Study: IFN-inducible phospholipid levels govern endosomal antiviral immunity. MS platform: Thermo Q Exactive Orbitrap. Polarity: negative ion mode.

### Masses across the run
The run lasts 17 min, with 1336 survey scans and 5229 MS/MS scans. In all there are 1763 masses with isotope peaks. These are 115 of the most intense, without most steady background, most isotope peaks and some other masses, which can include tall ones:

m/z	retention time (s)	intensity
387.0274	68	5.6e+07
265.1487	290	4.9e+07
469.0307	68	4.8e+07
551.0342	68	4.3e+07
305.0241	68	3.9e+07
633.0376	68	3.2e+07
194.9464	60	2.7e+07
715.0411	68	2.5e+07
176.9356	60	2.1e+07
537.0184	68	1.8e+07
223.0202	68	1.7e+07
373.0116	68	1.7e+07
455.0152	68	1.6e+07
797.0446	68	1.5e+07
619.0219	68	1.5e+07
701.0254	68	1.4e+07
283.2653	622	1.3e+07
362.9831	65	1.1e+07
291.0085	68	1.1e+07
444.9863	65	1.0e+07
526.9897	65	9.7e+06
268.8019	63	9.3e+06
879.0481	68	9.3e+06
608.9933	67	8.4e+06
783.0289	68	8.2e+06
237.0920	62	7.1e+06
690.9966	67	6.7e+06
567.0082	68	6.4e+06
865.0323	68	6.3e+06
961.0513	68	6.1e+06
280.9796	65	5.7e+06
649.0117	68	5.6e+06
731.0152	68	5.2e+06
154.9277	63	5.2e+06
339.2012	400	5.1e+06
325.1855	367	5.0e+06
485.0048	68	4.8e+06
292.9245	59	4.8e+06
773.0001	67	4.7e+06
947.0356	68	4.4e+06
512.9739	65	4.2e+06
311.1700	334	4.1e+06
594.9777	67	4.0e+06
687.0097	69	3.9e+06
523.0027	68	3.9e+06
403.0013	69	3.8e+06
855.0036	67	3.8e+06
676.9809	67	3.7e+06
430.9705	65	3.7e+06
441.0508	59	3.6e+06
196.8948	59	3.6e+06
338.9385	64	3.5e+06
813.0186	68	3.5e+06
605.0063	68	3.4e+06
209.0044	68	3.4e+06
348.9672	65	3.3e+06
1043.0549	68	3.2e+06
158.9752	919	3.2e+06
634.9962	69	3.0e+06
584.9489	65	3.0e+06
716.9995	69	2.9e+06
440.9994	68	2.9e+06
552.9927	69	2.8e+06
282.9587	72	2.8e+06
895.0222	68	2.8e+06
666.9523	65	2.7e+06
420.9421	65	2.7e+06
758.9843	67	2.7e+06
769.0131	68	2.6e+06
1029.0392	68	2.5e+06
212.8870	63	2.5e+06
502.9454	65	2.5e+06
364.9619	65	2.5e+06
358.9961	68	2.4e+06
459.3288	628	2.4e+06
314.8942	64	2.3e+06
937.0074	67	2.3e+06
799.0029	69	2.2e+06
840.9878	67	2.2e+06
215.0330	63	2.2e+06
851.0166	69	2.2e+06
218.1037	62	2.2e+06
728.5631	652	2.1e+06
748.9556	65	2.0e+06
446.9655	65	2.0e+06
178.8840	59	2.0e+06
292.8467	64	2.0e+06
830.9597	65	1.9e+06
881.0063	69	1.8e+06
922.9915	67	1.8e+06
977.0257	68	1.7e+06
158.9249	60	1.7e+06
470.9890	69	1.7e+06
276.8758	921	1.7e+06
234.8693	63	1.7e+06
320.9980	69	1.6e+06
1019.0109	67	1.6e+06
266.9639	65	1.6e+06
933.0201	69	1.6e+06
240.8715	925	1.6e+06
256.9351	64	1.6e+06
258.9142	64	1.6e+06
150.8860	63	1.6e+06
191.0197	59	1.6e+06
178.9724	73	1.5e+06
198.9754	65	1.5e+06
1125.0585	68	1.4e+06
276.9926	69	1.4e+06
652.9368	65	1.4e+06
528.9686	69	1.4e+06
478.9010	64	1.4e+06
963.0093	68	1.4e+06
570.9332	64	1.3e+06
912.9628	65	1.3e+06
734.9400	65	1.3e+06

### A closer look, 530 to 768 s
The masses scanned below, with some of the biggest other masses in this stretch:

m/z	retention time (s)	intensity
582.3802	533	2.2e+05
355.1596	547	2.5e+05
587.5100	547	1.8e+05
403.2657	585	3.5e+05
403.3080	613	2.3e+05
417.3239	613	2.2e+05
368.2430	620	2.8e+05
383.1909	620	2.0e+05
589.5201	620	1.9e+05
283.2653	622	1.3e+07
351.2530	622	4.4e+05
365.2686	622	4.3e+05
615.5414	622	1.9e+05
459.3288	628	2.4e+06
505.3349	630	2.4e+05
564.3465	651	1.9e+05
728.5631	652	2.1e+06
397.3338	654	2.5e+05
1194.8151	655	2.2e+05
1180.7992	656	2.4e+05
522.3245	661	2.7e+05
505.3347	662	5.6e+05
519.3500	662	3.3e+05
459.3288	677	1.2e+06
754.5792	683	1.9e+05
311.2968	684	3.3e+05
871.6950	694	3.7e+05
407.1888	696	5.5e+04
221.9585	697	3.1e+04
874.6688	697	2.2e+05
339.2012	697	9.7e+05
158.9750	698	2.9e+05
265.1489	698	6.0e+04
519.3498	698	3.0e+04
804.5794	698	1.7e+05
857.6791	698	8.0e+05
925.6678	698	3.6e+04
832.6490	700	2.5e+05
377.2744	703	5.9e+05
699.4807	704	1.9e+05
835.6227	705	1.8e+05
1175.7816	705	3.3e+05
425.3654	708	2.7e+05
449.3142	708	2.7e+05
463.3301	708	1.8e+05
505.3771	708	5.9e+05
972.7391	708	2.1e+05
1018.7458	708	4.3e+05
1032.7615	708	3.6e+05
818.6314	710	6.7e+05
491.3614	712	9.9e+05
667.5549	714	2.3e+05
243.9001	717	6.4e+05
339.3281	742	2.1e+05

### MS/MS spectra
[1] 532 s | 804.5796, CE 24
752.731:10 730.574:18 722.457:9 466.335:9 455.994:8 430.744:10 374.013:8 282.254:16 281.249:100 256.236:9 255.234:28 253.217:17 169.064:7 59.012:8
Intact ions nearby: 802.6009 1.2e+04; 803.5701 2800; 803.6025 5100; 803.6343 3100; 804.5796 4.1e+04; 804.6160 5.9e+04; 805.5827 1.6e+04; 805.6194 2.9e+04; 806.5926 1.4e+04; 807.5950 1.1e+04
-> [M+HCOO]- of PC 34:1, C42H82NO8P. Estimated probability 1.00.
Assigned peaks: 169.064: C5H14O4P-; 253.217: C16H29O2-; 255.234: C16H31O2-; 281.249: C18H33O2-; 730.574: C41H81NO7P- (C2H2O3 lost)

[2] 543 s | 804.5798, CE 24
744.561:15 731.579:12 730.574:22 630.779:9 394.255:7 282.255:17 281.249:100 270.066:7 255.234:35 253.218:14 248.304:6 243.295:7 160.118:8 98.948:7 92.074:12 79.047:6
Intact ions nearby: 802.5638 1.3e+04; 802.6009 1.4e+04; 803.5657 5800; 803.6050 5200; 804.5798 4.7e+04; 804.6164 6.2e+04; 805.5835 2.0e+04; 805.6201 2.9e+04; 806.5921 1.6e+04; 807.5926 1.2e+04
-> [M+HCOO]- of PC 34:1, C42H82NO8P. Estimated probability 1.00.
Assigned peaks: 253.218: C16H29O2-; 255.234: C16H31O2-; 281.249: C18H33O2-; 730.574: C41H81NO7P- (C2H2O3 lost)

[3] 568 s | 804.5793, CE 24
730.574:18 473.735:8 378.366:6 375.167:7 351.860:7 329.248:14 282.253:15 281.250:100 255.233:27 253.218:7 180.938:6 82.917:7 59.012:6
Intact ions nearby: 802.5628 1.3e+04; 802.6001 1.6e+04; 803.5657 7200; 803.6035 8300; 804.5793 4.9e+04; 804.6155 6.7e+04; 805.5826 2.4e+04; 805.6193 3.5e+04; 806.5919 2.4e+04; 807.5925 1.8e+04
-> Ion formula C43H83NO10P-; adduct and structure open. Estimated probability 0.98. Class: Glycerophospholipids.
Assigned peaks: 59.012: C2H3O2-; 253.218: C16H29O2-; 255.233: C16H31O2-; 281.250: C18H33O2-; 329.248: C22H33O2-; 730.574: C41H81NO7P- (C2H2O3 lost)

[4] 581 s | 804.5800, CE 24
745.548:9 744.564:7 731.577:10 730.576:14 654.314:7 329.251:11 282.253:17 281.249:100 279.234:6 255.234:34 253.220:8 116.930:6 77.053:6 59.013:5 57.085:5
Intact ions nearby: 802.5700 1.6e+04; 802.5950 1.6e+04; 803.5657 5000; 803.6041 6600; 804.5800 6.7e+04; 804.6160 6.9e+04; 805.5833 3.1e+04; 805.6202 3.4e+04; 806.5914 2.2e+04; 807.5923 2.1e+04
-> Likely the lipid PC 34:1 (C42H82NO8P, [M+HCOO]-). Estimated probability 0.84. The spectrum may be mixed.
Assigned peaks: 59.013: C2H3O2-; 253.220: C16H29O2-; 255.234: C16H31O2-; 279.234: C18H31O2-; 281.249: C18H33O2-; 329.251: C22H33O2-; 730.576: C41H81NO7P- (C2H2O3 lost); 745.548: C41H78O9P- (C2H5NO lost)

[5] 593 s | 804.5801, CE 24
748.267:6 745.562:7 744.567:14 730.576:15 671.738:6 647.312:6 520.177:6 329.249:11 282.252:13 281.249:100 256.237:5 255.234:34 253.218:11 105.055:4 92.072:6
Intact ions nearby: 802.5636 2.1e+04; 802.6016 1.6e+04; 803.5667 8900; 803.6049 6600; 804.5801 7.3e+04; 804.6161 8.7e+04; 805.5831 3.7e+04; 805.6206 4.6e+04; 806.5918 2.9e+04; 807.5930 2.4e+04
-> Ion formula C43H83NO10P-; adduct and structure open. Estimated probability 0.98. Class: Glycerophospholipids.
Assigned peaks: 92.072: C3H10NO2-; 105.055: C4H9O3-; 253.218: C16H29O2-; 255.234: C16H31O2-; 281.249: C18H33O2-; 329.249: C22H33O2-; 730.576: C41H81NO7P- (C2H2O3 lost)

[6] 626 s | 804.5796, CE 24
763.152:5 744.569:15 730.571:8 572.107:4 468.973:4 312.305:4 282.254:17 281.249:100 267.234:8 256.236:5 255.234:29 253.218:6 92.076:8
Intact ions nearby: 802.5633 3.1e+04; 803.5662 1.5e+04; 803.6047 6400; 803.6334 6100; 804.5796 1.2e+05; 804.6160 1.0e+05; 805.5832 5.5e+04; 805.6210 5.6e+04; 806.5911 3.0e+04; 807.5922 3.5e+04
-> Ion formula C43H83NO10P-; adduct and structure open. Estimated probability 0.99. Class: Glycerophospholipids.
Assigned peaks: 253.218: C16H29O2-; 255.234: C16H31O2-; 267.234: C17H31O2-; 281.249: C18H33O2-; 730.571: C41H81NO7P- (C2H2O3 lost)

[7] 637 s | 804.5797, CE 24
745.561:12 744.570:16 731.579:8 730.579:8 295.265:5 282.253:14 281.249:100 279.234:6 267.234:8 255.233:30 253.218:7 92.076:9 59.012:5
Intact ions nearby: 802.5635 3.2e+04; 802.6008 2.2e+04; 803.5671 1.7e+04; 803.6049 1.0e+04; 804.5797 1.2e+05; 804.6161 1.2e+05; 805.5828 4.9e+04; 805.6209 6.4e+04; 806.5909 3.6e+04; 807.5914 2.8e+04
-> Ion formula C43H83NO10P-; adduct and structure open. Estimated probability 0.99. Class: Glycerophospholipids.
Assigned peaks: 253.218: C16H29O2-; 255.233: C16H31O2-; 267.234: C17H31O2-; 279.234: C18H31O2-; 281.249: C18H33O2-; 295.265: C19H35O2-; 730.579: C41H81NO7P- (C2H2O3 lost)

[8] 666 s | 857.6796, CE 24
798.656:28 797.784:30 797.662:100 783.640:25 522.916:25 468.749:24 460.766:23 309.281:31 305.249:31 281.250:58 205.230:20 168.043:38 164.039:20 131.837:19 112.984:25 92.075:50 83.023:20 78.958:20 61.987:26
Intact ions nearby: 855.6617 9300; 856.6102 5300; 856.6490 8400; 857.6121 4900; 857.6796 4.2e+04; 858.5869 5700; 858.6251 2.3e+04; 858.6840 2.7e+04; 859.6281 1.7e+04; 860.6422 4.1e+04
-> Lipid: SM 42:2;O2 (C47H93N2O6P, [M+HCOO]-).
Assigned peaks: 78.958: O3P-; 168.043: C4H11NO4P-; 281.250: C18H33O2-; 305.249: C20H33O2-; 309.281: C20H37O2-; 783.640: C45H88N2O6P- (C3H6O2 lost)

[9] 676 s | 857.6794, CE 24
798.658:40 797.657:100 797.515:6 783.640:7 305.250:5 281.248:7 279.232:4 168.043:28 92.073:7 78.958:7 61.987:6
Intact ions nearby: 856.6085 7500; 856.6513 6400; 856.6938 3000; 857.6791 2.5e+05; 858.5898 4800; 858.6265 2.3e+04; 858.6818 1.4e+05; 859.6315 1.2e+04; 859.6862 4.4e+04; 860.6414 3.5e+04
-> Lipid: SM 42:2;O2 (C47H93N2O6P, [M+HCOO]-).
Assigned peaks: 78.958: O3P-; 92.073: C3H10NO2-; 168.043: C4H11NO4P-; 279.232: C18H31O2-; 281.248: C18H33O2-; 305.250: C20H33O2-; 783.640: C45H88N2O6P- (C3H6O2 lost); 797.657: C46H90N2O6P- (C2H4O2 lost)

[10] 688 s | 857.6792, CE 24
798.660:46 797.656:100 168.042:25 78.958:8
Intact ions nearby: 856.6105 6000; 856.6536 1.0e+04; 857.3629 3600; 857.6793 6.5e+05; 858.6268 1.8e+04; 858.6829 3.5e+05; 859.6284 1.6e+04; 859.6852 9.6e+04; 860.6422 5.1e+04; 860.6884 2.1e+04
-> sphingomyelin; SM 42:2;O2; C47H93N2O6P; [M+HCOO]-. Only the total of carbons and double bonds is known.
Assigned peaks: 168.042: C4H11NO4P-; 797.656: C46H90N2O6P- (C2H4O2 lost)

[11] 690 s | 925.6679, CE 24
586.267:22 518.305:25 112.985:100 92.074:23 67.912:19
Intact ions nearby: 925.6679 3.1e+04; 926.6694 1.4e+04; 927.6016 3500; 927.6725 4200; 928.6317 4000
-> This mass peaks at the same time as that of scan 8, and the two masses fit one molecule, C47H93N2O6P, as [M+HCOO]- there and [M+HCOO+HCOONa]- here. So this ion is probably C49H95N2NaO10P-.
Assigned peaks: 112.985: C2H2NaO4-

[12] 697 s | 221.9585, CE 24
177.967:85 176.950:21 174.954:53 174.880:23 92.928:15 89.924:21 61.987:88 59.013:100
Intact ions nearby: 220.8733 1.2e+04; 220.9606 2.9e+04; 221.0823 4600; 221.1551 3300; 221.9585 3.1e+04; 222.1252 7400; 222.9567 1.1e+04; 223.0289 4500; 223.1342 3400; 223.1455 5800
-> Likely inorganic or metal-containing ion. Estimated probability 0.80.

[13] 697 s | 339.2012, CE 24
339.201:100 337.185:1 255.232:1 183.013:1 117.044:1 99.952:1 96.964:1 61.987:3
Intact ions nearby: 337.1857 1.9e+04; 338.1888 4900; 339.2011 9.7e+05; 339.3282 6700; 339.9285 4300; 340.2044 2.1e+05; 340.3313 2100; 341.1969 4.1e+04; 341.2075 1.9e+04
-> Ion formula probably C19H31O3S-.

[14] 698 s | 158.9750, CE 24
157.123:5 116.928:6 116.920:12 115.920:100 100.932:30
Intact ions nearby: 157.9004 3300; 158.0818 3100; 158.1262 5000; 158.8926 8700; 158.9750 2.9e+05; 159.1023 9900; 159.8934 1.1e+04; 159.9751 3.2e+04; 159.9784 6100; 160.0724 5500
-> Likely inorganic or metal-containing ion. Estimated probability 0.80.

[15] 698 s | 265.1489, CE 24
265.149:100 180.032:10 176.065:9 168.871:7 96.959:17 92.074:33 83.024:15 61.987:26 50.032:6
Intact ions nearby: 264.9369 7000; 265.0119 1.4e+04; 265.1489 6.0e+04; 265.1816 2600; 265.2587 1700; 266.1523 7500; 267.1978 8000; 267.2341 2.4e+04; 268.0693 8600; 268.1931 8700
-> Ion formula probably C12H25O4S-.

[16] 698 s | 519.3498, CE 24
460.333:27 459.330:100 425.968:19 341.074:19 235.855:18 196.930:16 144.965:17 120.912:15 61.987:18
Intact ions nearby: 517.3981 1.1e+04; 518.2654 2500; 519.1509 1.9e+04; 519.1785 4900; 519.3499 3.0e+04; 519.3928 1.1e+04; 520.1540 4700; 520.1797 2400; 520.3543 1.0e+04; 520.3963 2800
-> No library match. Formula candidates: C34H47O4- 0.11. Mass differences fit C2H4O2 to 459.330. The spectrum may be mixed.

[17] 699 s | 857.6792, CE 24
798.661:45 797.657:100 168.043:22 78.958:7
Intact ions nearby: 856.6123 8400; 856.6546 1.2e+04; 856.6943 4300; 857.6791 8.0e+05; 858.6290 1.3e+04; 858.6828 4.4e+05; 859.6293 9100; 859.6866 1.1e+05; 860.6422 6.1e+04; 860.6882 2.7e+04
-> sphingomyelin; SM 42:2;O2; C47H93N2O6P; [M+HCOO]-. Sum composition; the individual chains are not resolved.
Assigned peaks: 168.043: C4H11NO4P-; 797.657: C46H90N2O6P- (C2H4O2 lost)

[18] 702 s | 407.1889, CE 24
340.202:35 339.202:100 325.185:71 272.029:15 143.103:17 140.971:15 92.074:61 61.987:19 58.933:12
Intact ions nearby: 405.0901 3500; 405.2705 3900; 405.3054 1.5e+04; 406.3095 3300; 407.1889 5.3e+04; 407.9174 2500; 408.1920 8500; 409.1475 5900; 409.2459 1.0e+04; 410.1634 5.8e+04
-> Ion formula probably C20H32NaO5S-. Another ion of the same compound would help confirm this. Estimated probability 0.65.
Assigned peaks: 339.202: C19H31O3S- (CHNaO2 lost)

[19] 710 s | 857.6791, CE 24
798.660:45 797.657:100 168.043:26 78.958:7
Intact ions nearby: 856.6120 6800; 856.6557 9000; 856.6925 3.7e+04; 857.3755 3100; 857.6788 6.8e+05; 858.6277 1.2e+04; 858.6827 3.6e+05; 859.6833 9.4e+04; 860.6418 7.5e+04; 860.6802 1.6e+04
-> SM 42:2;O2, C47H93N2O6P, [M+HCOO]-; sphingomyelin by its class-specific fragments.
Assigned peaks: 168.043: C4H11NO4P-; 797.657: C46H90N2O6P- (C2H4O2 lost)

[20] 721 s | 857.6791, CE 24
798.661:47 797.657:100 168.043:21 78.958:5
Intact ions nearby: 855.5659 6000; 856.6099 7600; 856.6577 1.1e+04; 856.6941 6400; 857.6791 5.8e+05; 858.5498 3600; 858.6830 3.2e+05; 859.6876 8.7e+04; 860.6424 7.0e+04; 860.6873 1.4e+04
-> Level 3: SM 42:2;O2 | C47H93N2O6P | [M+HCOO]-. Only the total of carbons and double bonds is known.
Assigned peaks: 168.043: C4H11NO4P-; 797.657: C46H90N2O6P- (C2H4O2 lost)

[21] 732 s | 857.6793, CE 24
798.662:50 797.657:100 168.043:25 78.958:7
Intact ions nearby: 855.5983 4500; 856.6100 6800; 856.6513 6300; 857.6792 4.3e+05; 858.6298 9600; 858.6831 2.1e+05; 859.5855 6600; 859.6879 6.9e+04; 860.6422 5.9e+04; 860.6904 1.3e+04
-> Lipid: SM 42:2;O2 (C47H93N2O6P, [M+HCOO]-). Sum composition; the individual chains are not resolved.
Assigned peaks: 78.958: O3P-; 168.043: C4H11NO4P-; 797.657: C46H90N2O6P- (C2H4O2 lost)

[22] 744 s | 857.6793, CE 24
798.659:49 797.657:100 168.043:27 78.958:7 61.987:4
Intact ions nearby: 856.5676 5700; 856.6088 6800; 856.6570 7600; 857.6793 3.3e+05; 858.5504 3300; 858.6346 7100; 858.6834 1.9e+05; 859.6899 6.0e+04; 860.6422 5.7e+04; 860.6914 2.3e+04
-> SM 42:2;O2, C47H93N2O6P, [M+HCOO]-; sphingomyelin by its class-specific fragments.
Assigned peaks: 78.958: O3P-; 168.043: C4H11NO4P-; 797.657: C46H90N2O6P- (C2H4O2 lost)

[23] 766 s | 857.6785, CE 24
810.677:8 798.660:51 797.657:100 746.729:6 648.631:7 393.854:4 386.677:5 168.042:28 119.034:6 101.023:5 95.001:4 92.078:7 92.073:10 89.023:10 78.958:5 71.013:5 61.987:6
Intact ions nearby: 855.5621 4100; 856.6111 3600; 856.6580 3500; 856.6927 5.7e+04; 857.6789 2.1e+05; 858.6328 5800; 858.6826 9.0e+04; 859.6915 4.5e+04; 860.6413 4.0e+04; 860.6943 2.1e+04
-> Fragments are those of a sphingomyelin. Mass fits SM 42:2;O2, C47H93N2O6P, as [M+HCOO]-.
Assigned peaks: 71.013: C3H3O2-; 78.958: O3P-; 89.023: C3H5O3-; 92.073: C3H10NO2-; 168.042: C4H11NO4P-; 648.631: C42H82NO3-; 797.657: C46H90N2O6P- (C2H4O2 lost)

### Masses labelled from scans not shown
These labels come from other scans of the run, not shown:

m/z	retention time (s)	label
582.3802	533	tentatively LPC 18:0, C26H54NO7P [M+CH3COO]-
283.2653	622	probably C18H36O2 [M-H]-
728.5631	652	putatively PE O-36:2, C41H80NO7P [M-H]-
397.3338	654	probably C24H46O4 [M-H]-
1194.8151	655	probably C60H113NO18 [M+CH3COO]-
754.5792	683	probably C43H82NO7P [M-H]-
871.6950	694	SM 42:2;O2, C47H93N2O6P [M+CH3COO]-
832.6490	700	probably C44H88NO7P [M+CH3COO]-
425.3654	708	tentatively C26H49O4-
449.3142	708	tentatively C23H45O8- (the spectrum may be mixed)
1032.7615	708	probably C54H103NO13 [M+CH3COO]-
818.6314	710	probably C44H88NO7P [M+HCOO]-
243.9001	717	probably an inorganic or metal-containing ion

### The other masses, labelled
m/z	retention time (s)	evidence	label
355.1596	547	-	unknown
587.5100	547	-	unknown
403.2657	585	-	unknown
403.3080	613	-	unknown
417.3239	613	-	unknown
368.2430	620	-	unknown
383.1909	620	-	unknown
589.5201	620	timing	probably [2M+Na-2H]- of the molecule that gives 283.2653 (C18H36O2)
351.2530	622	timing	probably [M-H+HCOONa]- of the molecule that gives 283.2653 (C18H36O2)
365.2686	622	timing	probably [M-H+CH3COONa]- of the molecule that gives 283.2653 (C18H36O2)
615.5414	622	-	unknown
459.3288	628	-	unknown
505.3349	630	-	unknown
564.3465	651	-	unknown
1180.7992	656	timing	probably [M+HCOO]- of the molecule that gives 1194.8151 (C60H113NO18)
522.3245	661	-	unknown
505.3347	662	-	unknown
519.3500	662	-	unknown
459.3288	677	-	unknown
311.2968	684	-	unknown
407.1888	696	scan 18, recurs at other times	tentatively C20H32NaO5S- (perhaps background, or a peak's tail)
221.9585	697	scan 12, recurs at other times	probably an inorganic or metal-containing ion (perhaps background, or a peak's tail)
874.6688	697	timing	probably [M+NO3]- of the molecule that gives 857.6791 (SM 42:2;O2)
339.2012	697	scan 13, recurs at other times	tentatively C19H31O3S- (perhaps background, or a peak's tail)
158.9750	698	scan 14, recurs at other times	probably an inorganic or metal-containing ion (perhaps background, or a peak's tail)
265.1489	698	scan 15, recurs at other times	tentatively C12H25O4S- (perhaps background, or a peak's tail)
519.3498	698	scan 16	unknown
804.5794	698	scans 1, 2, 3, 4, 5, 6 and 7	PC 34:1, C42H82NO8P [M+HCOO]-
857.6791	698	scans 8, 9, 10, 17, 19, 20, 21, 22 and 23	SM 42:2;O2, C47H93N2O6P [M+HCOO]-
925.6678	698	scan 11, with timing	probably [M+HCOO+HCOONa]- of the molecule that gives 857.6791 (SM 42:2;O2)
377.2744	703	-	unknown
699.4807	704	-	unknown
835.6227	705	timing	probably [M+NO3]- of the molecule that gives 818.6314 (C44H88NO7P)
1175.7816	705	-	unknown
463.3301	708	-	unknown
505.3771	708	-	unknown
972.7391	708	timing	probably [M-H]- of the molecule that gives 1032.7615 (C54H103NO13)
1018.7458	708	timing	probably [M+HCOO]- of the molecule that gives 1032.7615 (C54H103NO13)
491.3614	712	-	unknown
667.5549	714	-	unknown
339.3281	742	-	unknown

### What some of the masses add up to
- At 622 s, 4 masses probably come from one molecule, C18H36O2: 283.2653 [M-H]-, 351.2530 [M-H+HCOONa]-, 365.2686 [M-H+CH3COONa]- and 589.5201 [2M+Na-2H]-.
- At 655 s, 2 masses probably come from one molecule, C60H113NO18: 1194.8151 [M+CH3COO]- and 1180.7992 [M+HCOO]-.
- At 698 s, 3 masses probably come from one molecule, SM 42:2;O2 (C47H93N2O6P): 857.6791 [M+HCOO]-, 874.6688 [M+NO3]- and 925.6678 [M+HCOO+HCOONa]-.
- At 708 s, 3 masses probably come from one molecule, C54H103NO13: 1032.7615 [M+CH3COO]-, 972.7391 [M-H]- and 1018.7458 [M+HCOO]-.
- At 710 s, 2 masses probably come from one molecule, C44H88NO7P: 818.6314 [M+HCOO]- and 835.6227 [M+NO3]-.